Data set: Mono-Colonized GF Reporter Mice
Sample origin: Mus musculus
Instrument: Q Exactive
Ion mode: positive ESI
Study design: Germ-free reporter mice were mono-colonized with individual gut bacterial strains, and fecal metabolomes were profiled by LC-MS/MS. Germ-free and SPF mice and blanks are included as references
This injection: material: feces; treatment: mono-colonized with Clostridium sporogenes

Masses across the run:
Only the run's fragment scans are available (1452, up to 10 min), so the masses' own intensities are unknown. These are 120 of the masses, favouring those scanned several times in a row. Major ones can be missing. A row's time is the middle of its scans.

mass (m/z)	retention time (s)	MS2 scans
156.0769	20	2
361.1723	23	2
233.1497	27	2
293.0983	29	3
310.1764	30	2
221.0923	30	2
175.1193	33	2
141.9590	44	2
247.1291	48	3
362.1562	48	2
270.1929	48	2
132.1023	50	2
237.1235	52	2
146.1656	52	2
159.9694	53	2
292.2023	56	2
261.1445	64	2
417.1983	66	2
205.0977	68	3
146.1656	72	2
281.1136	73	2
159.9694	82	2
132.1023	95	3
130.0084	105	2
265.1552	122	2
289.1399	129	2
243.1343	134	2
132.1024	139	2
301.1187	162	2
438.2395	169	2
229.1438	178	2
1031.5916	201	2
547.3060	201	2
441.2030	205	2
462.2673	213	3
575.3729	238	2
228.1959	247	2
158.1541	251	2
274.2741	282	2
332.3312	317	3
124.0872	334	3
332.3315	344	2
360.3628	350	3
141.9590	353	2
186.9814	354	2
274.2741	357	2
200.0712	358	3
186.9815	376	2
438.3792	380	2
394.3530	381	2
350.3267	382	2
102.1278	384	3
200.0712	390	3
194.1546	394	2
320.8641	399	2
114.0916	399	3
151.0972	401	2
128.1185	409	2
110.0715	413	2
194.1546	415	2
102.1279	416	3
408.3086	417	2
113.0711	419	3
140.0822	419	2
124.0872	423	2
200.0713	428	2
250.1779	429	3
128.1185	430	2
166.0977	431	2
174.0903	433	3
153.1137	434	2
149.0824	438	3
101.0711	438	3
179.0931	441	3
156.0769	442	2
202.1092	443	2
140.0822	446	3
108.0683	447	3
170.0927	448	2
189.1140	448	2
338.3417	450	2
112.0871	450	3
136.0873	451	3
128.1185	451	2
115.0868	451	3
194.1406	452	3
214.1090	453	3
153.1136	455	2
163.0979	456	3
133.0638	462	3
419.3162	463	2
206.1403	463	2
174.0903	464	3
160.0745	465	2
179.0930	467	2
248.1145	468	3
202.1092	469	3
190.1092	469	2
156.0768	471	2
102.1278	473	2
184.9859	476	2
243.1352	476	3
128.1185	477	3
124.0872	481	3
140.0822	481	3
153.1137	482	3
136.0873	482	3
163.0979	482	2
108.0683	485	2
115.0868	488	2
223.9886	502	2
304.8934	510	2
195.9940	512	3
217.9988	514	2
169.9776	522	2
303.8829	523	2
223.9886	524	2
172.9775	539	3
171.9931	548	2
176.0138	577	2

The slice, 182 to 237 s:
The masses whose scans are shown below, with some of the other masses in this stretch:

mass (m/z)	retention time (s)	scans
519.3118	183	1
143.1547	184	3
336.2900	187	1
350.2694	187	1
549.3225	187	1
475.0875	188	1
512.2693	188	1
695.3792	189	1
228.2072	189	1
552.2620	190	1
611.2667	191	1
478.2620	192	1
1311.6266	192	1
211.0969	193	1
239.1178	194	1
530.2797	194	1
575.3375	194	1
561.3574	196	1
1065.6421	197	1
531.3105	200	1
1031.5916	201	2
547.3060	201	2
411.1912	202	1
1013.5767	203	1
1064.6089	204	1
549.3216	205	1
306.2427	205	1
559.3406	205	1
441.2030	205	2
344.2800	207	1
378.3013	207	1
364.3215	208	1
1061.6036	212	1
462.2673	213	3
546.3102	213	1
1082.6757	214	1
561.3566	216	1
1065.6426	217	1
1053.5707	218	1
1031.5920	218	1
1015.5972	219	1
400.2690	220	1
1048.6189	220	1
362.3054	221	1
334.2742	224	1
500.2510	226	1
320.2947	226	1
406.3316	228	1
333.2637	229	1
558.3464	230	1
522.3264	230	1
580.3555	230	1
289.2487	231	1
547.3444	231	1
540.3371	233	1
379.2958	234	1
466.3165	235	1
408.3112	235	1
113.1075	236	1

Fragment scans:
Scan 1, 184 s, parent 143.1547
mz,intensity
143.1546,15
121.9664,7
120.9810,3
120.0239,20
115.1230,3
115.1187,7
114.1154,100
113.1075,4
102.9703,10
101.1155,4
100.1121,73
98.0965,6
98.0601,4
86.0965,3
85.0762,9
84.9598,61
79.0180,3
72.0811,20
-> Likely formula C8H18N2 ([M+H]+, ion C8H19N2+). (p = 0.75)

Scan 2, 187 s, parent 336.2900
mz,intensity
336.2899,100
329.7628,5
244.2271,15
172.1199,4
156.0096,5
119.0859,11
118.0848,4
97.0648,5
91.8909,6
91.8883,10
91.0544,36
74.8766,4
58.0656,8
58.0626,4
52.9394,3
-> Assigned product ions: 244.2271 C14H30NO2+, 119.0859 C9H11+, 91.0544 C7H7+, 58.0656 C3H8N+. The ion is C21H38NO2+. (p = 0.97)

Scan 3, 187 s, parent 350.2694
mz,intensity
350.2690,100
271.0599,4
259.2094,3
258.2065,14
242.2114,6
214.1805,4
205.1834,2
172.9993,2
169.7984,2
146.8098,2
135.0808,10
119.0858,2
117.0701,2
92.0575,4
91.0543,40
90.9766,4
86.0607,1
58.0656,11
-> Assigned product ions: 258.2065 C14H28NO3+, 135.0808 C9H11O+, 91.0543 C7H7+, 58.0656 C3H8N+. The ion is C21H36NO3+. (p = 1.00).
Possible structures for C21H36NO3 [M]+ (probability): C[N+](C)(CCCCCCCCCCC(O)C(=O)O)Cc1ccccc1 (in silico), p=0.13; none of these, p=0.87

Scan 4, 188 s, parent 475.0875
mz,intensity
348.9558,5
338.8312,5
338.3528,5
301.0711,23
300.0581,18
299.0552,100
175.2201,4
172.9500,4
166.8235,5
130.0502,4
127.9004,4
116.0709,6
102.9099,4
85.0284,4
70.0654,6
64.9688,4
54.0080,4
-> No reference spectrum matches. No confident formula. Mass differences fit C6H8O6 to 299.0552. By mass alone: 116.0709 C5H10NO2+, 70.0654 C4H8N+.

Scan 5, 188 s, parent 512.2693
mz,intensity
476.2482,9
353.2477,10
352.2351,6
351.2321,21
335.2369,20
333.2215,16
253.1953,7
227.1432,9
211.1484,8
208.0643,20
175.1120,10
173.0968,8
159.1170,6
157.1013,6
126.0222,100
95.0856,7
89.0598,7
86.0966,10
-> Tentative composition C26H42NO7S+. Another ion of the same compound would help confirm this. (p = 0.76)

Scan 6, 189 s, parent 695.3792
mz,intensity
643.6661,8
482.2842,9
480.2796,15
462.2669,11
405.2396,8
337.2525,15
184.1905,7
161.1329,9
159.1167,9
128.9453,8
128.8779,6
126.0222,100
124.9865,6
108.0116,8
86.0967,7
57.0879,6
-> Peaks explained: 480.2796 C22H42NO10+, 161.1329 C12H17+, 126.0222 C2H8NO3S+. Likely formula C32H55NO12S ([M+NH4]+, ion C32H59N2O12S+). (p = 0.76).
Possible structures for C32H55NO12S [M+NH4]+ (probability): CC(CCC(=O)NCCS(=O)(=O)O)C1CCC2C3C(O)CC4CC(OC5OC(CO)C(O)C(O)C5O)CCC4(C)C3CC(O)C12C, p=0.07; CC(CCC(=O)NCCS(=O)(=O)O)C1CCC2C3C(OC4OC(CO)C(O)C(O)C4O)C(O)C4CC(O)CCC4(C)C3CCC12C (in silico), p=0.05; none of these, p=0.88

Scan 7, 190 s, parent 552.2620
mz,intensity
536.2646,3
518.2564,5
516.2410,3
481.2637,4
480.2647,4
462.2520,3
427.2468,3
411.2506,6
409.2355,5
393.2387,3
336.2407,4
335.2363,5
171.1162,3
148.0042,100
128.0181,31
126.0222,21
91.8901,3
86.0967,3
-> Fragment formulas: 411.2506 C24H36NaO4+, 148.0042 C2H7NNaO3S+, 126.0222 C2H8NO3S+. Likely formula C26H43NO8S ([M+Na]+, ion C26H43NNaO8S+). (p = 0.71). Class: Steroids and steroid derivatives.
Possible structures for C26H43NO8S [M+Na]+ (probability): CC(CCC(=O)NCCS(=O)(=O)O)C1CCC2C3C(O)C(O)C4CC(=O)CCC4(C)C3CC(O)C12C, p=0.19; none of these, p=0.81

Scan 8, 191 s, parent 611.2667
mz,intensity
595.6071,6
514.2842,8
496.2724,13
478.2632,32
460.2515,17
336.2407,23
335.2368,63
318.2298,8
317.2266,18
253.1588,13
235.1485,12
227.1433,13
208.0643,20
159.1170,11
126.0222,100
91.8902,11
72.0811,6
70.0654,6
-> Fragments: 208.0643 C7H14NO4S+, 126.0222 C2H8NO3S+. Likely formula C26H43NO10S2 ([M+NH4]+, ion C26H47N2O10S2+). (p = 0.73). Class: Steroids and steroid derivatives.
Possible structures for C26H43NO10S2 [M+NH4]+ (probability): CC(CCC(=O)NCCS(=O)(=O)O)C1CCC2C3C(=O)CC4CC(OS(=O)(=O)O)CCC4(C)C3CC(O)C12C (in silico), p=0.12; none of these, p=0.88

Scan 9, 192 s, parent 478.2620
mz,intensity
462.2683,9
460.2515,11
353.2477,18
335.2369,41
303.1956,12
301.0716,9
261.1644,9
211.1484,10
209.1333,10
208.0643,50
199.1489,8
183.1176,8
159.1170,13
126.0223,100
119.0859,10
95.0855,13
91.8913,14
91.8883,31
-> Likely formula C26H43NO7S ([M+H-2H2O]+, ion C26H40NO5S+). (p = 0.82) Class: Steroids and steroid derivatives.

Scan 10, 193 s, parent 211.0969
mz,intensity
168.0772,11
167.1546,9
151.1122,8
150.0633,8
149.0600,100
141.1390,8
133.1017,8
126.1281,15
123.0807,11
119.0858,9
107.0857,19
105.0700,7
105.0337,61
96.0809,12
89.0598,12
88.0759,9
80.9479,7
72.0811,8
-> Assigned product ions: 149.0600 C9H9O2+, 105.0337 C7H5O+. Likely formula C11H14O4 ([M+H]+, ion C11H15O4+). (p = 0.83).
Possible structures for C11H14O4 [M+H]+ (probability): 2-(2-Hydroxyethoxy)ethyl benzoate, O=C(OCCOCCO)c1ccccc1, p=0.39; 2-(methoxymethoxy)ethyl benzoate, COCOCCOC(=O)c1ccccc1, p=0.07; none of these, p=0.54

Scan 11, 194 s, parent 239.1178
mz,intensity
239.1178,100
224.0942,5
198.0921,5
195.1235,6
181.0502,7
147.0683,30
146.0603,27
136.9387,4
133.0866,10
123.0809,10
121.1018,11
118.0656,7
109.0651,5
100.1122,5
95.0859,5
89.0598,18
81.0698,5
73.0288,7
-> Likely formula C15H14N2O ([M+H]+, ion C15H15N2O+). This scan alone may not settle the call. (p = 0.72)

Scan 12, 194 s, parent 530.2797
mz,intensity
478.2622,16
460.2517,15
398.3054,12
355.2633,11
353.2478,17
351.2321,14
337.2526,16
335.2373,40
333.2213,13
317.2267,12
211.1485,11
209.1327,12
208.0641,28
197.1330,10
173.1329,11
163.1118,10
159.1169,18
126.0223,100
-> Elutes with scan 7, and the two masses fit one molecule, C26H43NO8S, as [M+Na]+ there and [M+H]+ here. So this ion is probably C26H44NO8S+.

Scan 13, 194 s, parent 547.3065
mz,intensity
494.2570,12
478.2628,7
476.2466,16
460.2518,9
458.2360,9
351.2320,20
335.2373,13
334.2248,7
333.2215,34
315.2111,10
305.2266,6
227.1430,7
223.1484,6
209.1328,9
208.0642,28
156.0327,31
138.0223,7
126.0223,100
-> Tentative composition C26H47N2O8S+. This scan alone may not settle the call. (p = 0.59)

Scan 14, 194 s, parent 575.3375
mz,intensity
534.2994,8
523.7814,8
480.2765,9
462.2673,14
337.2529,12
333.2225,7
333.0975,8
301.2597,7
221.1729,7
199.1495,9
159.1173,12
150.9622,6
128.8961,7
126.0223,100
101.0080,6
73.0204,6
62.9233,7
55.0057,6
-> Tentative composition C28H51N2O8S+. (p = 0.51)

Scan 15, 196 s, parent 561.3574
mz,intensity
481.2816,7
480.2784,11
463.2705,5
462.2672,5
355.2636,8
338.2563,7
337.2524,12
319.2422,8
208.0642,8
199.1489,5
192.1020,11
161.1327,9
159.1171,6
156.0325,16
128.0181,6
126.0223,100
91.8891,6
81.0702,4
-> Likely formula C28H49NO7S ([M+NH4]+, ion C28H53N2O7S+). (p = 0.91). Class: Steroids and steroid derivatives. This scan alone may not settle the call.
Possible structures for C28H49NO7S [M+NH4]+ (probability): CCC1C(O)C2C3CCC(C(C)CCC(=O)NCCS(=O)(=O)O)C3(C)CC(O)C2C2(C)CCC(O)CC12, p=0.16; CCOC1CC2CC(O)CCC2(C)C2CC(O)C3(C)C(C(C)CCC(=O)NCCS(=O)(=O)O)CCC3C12 (in silico), p=0.05; CCOC1CCC2(C)C(C1)CC(O)C1C2CC(O)C2(C)C(C(C)CCC(=O)NCCS(=O)(=O)O)CCC12 (in silico), p=0.04; none of these, p=0.75

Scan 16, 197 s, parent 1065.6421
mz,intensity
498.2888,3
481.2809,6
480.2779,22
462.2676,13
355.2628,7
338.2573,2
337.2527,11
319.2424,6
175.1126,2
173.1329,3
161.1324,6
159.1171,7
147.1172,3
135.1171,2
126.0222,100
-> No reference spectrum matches. No confident formula. By mass alone: 161.1324 C12H17+, 159.1171 C12H15+.

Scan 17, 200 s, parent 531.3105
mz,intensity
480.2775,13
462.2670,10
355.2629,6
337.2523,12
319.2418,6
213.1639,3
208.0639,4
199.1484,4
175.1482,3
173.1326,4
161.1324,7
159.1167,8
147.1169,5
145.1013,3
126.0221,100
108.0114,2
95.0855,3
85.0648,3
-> Tentative composition C26H47N2O7S+. Another ion of the same compound would help confirm this. (p = 0.84)

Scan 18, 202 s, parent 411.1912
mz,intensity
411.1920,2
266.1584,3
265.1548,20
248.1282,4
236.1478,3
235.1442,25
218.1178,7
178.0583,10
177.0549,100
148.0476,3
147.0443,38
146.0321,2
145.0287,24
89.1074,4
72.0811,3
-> Likely COc1cc(C=CC(=O)NCCCCNC(=O)C=Cc2ccc(O)cc2)ccc1O (C23H26N2O5, [M+H]+). (p = 0.72). Class: Cinnamic acids and derivatives.
Possible structures for C23H26N2O5 [M+H]+ (probability): COc1cc(C=CC(=O)NCCCCNC(=O)C=Cc2ccc(O)cc2)ccc1O, p=0.72; Coumaroyl feruloylputrescine, COc1cc(C=CC(=O)N(CCCCN)C(=O)C=Cc2ccc(O)cc2)ccc1O, p=0.04; none of these, p=0.24

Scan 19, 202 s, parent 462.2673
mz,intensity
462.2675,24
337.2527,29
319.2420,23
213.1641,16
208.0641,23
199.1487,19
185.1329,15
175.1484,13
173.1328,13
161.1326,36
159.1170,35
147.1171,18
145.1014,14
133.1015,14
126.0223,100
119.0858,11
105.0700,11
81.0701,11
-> Assigned product ions: 161.1326 C12H17+, 159.1170 C12H15+, 126.0223 C2H8NO3S+. Tentative composition C26H40NO4S+. May be an in-source fragment. (p = 0.64)

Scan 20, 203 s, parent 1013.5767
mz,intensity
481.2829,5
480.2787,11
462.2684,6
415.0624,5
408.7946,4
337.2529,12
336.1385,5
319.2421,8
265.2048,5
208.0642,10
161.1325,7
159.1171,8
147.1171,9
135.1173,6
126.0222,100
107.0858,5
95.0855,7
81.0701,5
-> Tentative composition C52H89N2O13S2+. Another ion of the same compound would help confirm this. (p = 0.61)

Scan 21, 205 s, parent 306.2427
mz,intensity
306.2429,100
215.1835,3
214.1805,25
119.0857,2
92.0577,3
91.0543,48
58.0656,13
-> Fragment formulas: 214.1805 C12H24NO2+, 91.0543 C7H7+, 58.0656 C3H8N+. The ion is C19H32NO2+. (p = 1.00) Class: Benzene and substituted derivatives.

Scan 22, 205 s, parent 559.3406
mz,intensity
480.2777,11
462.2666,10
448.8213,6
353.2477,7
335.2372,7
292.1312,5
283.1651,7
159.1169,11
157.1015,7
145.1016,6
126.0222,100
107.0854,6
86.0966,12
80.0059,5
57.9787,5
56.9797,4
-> Peaks explained: 126.0222 C2H8NO3S+, 86.0966 C5H12N+. Likely formula C28H47NO7S ([M+NH4]+, ion C28H51N2O7S+). (p = 0.71).
Possible structures for C28H47NO7S [M+NH4]+ (probability): CC(=O)OC1CCC2(C)C(C1)CC(O)C1C2CCC2(C)C(C(C)CCC(=O)NCCS(=O)(=O)O)CCC12, p=0.39; none of these, p=0.61

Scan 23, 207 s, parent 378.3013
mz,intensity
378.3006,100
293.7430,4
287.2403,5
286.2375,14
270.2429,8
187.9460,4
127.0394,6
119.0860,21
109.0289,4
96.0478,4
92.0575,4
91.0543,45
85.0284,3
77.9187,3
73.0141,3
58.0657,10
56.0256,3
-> Fragments: 286.2375 C16H32NO3+, 119.0860 C9H11+, 91.0543 C7H7+. The ion is C23H40NO3+. (p = 1.00)

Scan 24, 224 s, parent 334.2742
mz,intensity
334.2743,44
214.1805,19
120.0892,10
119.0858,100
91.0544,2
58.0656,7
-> Peaks explained: 214.1805 C12H24NO2+, 119.0858 C9H11+. Likely formula C21H36NO2 ([M]+, ion C21H36NO2+). (p = 0.79). Class: Benzene and substituted derivatives.
Possible structures for C21H36NO2 [M]+ (probability): CCc1ccc(C[N+](C)(C)CCCCCCCCCC(=O)O)cc1 (in silico), p=0.13; none of these, p=0.87

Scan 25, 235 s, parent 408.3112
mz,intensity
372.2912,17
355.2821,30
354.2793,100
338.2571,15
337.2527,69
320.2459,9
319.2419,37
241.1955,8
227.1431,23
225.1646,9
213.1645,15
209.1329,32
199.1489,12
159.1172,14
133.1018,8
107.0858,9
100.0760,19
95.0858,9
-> Fragment formulas: 354.2793 C24H36NO+, 337.2527 C24H33O+, 319.2419 C24H31+. Likely formula C24H41NO4 ([M+H]+, ion C24H42NO4+). (p = 0.89). Class: Steroids and steroid derivatives.
Possible structures for C24H41NO4 [M+H]+ (probability): CC(CCC(N)=O)C1CCC2C3C(O)CC4CC(O)CCC4(C)C3CC(O)C12C, p=0.45; CC(CCC(=O)O)C1CCC2C3C(O)CC4CC(N)CCC4(C)C3CC(O)C12C, p=0.05; none of these, p=0.50

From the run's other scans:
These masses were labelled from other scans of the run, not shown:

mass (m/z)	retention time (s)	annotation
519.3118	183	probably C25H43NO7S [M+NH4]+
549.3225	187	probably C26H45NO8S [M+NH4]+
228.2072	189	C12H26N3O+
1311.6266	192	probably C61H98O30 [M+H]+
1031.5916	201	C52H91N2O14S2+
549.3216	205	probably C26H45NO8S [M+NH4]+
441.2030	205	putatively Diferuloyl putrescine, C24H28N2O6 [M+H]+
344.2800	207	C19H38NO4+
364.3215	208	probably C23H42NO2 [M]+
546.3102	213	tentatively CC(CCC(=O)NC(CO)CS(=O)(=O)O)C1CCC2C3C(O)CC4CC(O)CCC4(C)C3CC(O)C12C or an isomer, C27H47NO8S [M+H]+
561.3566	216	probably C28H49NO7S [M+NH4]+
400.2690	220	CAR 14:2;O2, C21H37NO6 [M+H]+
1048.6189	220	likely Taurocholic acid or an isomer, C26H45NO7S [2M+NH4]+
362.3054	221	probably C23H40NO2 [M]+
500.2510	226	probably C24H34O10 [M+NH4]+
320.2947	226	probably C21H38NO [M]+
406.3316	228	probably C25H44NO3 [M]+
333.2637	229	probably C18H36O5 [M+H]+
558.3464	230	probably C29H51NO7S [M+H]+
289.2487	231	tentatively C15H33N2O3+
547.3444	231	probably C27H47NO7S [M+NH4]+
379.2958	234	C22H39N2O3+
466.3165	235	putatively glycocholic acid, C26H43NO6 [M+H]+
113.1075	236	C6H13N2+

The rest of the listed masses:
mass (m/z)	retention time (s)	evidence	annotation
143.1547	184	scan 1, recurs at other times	probably C8H18N2 [M+H]+ (perhaps background, or a peak's tail)
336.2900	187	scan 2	C21H38NO2+
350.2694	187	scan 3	C21H36NO3+
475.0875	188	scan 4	unassigned
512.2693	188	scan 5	tentatively C26H42NO7S+
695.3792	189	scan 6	probably C32H55NO12S [M+NH4]+
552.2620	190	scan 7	probably C26H43NO8S [M+Na]+
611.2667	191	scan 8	probably C26H43NO10S2 [M+NH4]+
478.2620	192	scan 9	probably C26H43NO7S [M+H-2H2O]+
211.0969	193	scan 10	probably C11H14O4 [M+H]+
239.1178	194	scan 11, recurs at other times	probably C15H14N2O [M+H]+ (perhaps background, or a peak's tail)
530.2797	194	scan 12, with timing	probably [M+H]+ of the molecule that gives 552.2620 (C26H43NO8S)
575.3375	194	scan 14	tentatively C28H51N2O8S+
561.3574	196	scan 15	probably C28H49NO7S [M+NH4]+
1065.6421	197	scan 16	unassigned
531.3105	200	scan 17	tentatively C26H47N2O7S+
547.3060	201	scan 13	tentatively C26H47N2O8S+
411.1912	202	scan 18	likely COc1cc(C=CC(=O)NCCCCNC(=O)C=Cc2ccc(O)cc2)ccc1O, C23H26N2O5 [M+H]+
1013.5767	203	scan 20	tentatively C52H89N2O13S2+
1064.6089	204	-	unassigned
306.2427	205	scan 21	C19H32NO2+
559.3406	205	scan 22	probably C28H47NO7S [M+NH4]+
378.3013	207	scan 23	C23H40NO3+
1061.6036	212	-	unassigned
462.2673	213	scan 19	tentatively C26H40NO4S+
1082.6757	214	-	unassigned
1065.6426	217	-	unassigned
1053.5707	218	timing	probably [2M+Na]+ of the molecule that gives 1048.6189 (likely Taurocholic acid or an isomer)
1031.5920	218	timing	probably [2M+H]+ of the molecule that gives 1048.6189 (likely Taurocholic acid or an isomer)
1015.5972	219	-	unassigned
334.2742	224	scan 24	probably C21H36NO2 [M]+
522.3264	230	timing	probably [M+H-2H2O]+ of the molecule that gives 558.3464 (C29H51NO7S)
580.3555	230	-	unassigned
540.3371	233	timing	probably [M+H-H2O]+ of the molecule that gives 558.3464 (C29H51NO7S)
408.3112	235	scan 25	probably C24H41NO4 [M+H]+

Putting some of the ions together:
- At 190 s, 2 masses probably come from one molecule, C26H43NO8S: 552.2620 [M+Na]+ and 530.2797 [M+H]+.
- At 220 s, 3 masses probably come from one molecule, likely Taurocholic acid or an isomer (C26H45NO7S): 1048.6189 [2M+NH4]+, 1031.5920 [2M+H]+ and 1053.5707 [2M+Na]+.
- At 230 s, 3 masses probably come from one molecule, C29H51NO7S: 558.3464 [M+H]+, 540.3371 [M+H-H2O]+ and 522.3264 [M+H-2H2O]+.